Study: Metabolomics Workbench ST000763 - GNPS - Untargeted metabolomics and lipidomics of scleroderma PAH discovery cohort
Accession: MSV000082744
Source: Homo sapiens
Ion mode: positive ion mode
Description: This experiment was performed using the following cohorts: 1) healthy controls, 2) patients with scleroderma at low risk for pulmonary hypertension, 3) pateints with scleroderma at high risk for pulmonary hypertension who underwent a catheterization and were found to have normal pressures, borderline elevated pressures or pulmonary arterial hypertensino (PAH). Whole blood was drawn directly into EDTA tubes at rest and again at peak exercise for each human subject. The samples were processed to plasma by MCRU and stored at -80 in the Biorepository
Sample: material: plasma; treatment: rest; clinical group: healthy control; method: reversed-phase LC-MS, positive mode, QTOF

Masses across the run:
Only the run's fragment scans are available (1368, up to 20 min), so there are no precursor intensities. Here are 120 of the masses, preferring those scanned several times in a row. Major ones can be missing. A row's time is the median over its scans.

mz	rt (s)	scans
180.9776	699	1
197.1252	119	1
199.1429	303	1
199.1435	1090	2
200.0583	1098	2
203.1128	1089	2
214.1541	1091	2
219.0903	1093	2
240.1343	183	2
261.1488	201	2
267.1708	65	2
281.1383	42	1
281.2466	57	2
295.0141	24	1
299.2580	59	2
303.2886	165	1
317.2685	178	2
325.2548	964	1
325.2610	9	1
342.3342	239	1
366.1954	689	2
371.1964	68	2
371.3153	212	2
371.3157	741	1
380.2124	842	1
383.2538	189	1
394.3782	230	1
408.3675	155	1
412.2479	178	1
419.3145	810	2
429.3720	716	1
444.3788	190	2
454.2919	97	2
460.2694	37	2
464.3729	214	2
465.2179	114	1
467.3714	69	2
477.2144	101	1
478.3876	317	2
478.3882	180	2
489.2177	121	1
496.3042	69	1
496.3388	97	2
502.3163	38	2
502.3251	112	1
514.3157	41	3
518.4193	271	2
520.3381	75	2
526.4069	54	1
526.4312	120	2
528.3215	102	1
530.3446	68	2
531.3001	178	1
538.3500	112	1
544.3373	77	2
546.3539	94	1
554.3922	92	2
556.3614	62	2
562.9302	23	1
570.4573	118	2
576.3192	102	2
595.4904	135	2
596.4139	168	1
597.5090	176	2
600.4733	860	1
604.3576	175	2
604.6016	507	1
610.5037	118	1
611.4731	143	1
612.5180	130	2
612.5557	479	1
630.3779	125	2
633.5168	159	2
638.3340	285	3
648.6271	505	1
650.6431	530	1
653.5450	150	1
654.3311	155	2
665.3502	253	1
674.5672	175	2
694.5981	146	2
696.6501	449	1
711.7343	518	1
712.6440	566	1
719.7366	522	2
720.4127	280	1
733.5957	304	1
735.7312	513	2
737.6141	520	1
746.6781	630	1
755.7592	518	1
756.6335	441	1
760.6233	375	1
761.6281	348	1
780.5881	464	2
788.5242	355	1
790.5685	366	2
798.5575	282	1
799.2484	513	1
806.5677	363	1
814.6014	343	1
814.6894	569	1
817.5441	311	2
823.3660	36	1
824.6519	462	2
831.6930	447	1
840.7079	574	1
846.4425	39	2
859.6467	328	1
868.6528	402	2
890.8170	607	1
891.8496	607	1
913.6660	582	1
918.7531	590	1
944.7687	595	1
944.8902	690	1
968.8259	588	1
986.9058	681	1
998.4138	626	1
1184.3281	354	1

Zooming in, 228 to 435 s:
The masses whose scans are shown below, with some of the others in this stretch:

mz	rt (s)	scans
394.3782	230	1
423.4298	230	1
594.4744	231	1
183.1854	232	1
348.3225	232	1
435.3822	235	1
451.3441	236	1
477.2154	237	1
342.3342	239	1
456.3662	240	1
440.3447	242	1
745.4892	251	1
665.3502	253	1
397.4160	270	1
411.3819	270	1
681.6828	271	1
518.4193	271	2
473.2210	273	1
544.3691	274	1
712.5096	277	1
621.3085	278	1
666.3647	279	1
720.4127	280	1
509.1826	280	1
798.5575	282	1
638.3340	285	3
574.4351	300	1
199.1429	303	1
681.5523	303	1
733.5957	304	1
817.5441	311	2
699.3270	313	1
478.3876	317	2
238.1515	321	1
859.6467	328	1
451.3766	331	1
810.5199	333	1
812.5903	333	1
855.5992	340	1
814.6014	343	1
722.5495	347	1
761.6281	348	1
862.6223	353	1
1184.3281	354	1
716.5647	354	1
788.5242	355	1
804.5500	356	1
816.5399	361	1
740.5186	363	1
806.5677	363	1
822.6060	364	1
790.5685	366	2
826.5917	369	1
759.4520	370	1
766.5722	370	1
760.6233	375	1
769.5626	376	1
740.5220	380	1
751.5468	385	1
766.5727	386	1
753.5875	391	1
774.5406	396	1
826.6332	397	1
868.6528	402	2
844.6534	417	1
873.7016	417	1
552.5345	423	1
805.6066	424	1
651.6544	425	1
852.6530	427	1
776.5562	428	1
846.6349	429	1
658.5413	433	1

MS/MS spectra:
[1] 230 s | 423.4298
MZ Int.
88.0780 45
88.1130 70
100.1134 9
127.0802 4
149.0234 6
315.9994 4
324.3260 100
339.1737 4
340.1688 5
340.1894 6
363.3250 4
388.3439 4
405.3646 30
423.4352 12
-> Fragment formulas: 324.3260 C21H42NO+, 88.1130 C5H14N+. Ion formula probably C27H55N2O+. Confidence 0.77.

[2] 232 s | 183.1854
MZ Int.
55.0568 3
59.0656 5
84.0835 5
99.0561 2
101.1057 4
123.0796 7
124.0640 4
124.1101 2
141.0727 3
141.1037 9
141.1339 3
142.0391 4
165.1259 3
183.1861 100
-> Ion formula probably C11H23N2+. This scan alone may not settle the call.

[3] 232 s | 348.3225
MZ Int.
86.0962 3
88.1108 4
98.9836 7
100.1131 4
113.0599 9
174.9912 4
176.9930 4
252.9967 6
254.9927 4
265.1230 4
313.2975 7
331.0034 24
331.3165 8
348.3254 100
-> Small ions: 100.1131 C6H14N+, 86.0962 C5H12N+.

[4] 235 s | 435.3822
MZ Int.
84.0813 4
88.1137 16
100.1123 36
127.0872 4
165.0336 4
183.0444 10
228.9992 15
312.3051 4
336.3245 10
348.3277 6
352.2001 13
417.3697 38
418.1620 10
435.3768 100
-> Small ions: 127.0872 C6H11N2O+, 100.1123 C6H14N+, 84.0813 C5H10N+.

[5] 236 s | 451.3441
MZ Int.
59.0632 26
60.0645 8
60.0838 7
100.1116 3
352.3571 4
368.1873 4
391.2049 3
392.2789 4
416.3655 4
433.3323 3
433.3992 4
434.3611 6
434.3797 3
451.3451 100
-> Small ions: 100.1116 C6H14N+.

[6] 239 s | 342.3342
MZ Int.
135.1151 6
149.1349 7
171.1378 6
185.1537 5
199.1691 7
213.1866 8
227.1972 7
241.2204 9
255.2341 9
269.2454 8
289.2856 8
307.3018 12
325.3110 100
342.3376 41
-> The ion is C21H44NO2+. This scan alone may not settle the call. Confidence 0.94.

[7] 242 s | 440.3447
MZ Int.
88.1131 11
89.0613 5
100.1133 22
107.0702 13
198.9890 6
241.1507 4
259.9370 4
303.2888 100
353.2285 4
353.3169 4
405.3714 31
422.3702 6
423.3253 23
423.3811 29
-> Small ions: 107.0702 C4H11O3+, 88.1131 C5H14N+.

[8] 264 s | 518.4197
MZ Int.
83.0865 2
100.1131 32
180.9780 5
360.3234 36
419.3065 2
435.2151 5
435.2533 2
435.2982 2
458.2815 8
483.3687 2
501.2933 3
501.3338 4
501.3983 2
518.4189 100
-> Small ions: 100.1131 C6H14N+, 83.0865 C6H11+. Tentative formulas, best first: C32H56NO4+ 0.28.

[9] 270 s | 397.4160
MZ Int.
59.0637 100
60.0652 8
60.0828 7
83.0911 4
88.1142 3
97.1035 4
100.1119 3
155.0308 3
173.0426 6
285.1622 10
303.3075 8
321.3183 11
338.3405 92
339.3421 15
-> Likely formula C25H53N2O ([M]+, ion C25H53N2O+).

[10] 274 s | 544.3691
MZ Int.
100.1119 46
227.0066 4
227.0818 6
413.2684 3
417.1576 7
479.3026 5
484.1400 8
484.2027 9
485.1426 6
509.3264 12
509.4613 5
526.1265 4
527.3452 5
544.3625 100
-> Neutral losses: NH3 to 527.3452. Small ions: 100.1119 C6H14N+.

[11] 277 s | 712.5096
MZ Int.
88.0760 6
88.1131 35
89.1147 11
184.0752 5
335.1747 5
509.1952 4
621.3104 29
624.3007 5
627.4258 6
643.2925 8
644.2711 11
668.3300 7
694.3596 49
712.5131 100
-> Small ions: 88.1131 C5H14N+, 88.0760 C4H10NO+.

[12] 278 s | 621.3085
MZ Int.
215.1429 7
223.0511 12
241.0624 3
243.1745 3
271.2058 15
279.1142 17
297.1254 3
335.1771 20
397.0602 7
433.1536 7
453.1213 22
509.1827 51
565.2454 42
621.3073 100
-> Likely formula C33H50O7P2 ([M+H]+, ion C33H51O7P2+). Confidence 0.95.

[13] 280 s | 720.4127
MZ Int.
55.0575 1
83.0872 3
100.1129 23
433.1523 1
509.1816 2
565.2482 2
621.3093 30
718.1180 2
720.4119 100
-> Small ions: 100.1129 C6H14N+. Tentative formulas, best first: C39H62NO9S+ 0.35.

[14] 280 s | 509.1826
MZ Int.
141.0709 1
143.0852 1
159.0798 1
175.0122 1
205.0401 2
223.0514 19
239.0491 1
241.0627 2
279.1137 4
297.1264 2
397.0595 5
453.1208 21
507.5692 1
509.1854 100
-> Likely metal adduct ion. Confidence 0.66.

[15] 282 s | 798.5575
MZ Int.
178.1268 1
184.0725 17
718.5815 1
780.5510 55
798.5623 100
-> Neutral losses: H2O to 780.5510. Assigned ions: 780.5510 C44H79NO8P+, 184.0725 C5H15NO4P+. Likely formula C44H80NO9P ([M+H]+, ion C44H81NO9P+). Confidence 0.88. Likely class: Glycerophospholipids.

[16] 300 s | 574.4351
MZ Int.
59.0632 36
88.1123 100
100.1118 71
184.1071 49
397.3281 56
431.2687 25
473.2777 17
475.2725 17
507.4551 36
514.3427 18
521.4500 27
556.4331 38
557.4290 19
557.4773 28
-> Small ions: 100.1118 C6H14N+, 88.1123 C5H14N+.

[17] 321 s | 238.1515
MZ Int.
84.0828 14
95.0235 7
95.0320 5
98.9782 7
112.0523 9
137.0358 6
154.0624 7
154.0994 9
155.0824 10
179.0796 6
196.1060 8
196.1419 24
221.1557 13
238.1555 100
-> Neutral losses: C2H2O to 196.1419, C3H6 to 196.1060, C3H9N to 179.0796.

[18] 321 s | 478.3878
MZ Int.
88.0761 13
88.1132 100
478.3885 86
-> Ion formula probably C29H52NO4+. This spectrum alone may not be enough to confirm it.

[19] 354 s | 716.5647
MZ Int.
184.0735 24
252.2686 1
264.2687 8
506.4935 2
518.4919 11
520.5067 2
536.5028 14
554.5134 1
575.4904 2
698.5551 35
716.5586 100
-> Neutral losses: H2O to 698.5551, C6H12O6 to 536.5028.

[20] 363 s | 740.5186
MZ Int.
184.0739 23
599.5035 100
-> Neutral losses: C2H8NO4P to 599.5035. Fragments: 599.5035 C39H67O4+, 184.0739 C5H15NO4P+. The ion is C41H75NO8P+. Confidence 0.99. Likely class: Glycerophospholipids.

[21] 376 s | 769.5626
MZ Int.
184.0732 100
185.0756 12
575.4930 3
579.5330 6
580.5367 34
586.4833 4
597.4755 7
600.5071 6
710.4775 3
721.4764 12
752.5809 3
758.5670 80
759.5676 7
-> A weak lead: SM 36:1;O2, C41H83N2O6P, [M+K]+. Another ion of the same compound would help confirm this. Confidence 0.51.

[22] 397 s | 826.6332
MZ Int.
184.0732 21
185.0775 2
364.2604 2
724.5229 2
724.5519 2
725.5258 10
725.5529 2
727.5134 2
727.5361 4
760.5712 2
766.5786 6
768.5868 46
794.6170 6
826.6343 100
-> Ion formula probably C45H90NNaO8P+. Another ion of the same compound would help confirm this. Confidence 0.61.

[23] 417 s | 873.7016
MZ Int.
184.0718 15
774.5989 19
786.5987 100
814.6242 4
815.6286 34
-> Likely formula C49H94NO8P ([M+NH4]+, ion C49H98N2O8P+). Confidence 0.85.

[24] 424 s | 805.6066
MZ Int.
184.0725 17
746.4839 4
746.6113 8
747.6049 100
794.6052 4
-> Ion formula probably C48H86O7P+. Another ion of the same compound would help confirm this. Confidence 0.59.

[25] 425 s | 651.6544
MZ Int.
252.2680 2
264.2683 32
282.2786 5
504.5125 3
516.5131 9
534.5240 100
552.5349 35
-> Likely inorganic or metal-containing ion. Confidence 0.65.

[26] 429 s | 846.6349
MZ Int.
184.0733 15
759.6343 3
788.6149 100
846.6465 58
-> Ion formula probably C50H89NO7P+. This scan alone may not settle the call.

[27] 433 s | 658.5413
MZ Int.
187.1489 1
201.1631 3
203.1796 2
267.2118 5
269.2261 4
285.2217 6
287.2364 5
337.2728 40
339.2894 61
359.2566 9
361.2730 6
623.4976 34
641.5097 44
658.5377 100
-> Assigned ions: 361.2730 C23H37O3+, 359.2566 C23H35O3+, 339.2894 C21H39O3+, 337.2728 C21H37O3+, 287.2364 C20H31O+, 285.2217 C20H29O+. Ion formula probably C41H72NO5+.

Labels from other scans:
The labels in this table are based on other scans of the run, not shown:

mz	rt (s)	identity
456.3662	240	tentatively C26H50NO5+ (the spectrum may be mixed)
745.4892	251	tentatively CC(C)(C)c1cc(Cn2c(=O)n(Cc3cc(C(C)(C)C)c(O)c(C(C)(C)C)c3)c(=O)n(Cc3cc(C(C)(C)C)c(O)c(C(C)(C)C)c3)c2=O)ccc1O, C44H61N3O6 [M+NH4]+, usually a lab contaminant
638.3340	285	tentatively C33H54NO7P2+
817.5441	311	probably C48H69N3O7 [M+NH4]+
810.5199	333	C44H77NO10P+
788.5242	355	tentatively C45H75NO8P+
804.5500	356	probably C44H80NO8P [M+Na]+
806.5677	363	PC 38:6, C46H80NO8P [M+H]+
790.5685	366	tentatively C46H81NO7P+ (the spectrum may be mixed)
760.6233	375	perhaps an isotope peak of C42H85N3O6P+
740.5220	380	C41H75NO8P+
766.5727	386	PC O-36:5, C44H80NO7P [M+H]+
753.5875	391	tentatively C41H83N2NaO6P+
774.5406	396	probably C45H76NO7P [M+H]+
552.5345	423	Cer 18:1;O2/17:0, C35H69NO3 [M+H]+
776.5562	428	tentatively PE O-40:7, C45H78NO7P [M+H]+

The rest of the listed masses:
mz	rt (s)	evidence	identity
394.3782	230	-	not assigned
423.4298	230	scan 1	tentatively C27H55N2O+
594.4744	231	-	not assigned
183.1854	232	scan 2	tentatively C11H23N2+
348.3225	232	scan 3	not assigned
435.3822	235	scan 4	not assigned
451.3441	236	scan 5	not assigned
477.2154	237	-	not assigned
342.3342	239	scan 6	probably C21H44NO2+
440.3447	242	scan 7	not assigned
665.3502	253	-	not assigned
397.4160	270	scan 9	probably C25H53N2O [M]+
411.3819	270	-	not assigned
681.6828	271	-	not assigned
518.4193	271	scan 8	not assigned
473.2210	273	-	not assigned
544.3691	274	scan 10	not assigned
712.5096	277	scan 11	not assigned
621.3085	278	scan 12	probably C33H50O7P2 [M+H]+
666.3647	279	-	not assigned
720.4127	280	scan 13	not assigned
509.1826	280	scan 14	probably a metal adduct ion
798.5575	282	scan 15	probably C44H80NO9P [M+H]+
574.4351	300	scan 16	not assigned
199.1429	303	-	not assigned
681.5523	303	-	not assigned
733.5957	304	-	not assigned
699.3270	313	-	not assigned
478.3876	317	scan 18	tentatively C29H52NO4+
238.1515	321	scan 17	not assigned
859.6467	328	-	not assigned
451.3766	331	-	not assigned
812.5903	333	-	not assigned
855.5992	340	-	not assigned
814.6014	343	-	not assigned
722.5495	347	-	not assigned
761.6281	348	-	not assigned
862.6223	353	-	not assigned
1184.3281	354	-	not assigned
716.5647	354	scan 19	not assigned
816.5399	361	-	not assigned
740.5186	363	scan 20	C41H75NO8P+
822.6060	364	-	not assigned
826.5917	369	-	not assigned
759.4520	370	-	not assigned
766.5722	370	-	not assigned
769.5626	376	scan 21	tentatively SM 36:1;O2, C41H83N2O6P [M+K]+
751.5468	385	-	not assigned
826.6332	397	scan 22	tentatively C45H90NNaO8P+
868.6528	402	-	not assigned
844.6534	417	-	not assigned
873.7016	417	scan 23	probably C49H94NO8P [M+NH4]+
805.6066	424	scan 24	tentatively C48H86O7P+
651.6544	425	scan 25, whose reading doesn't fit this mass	not assigned
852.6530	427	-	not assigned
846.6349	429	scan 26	tentatively C50H89NO7P+
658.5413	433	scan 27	tentatively C41H72NO5+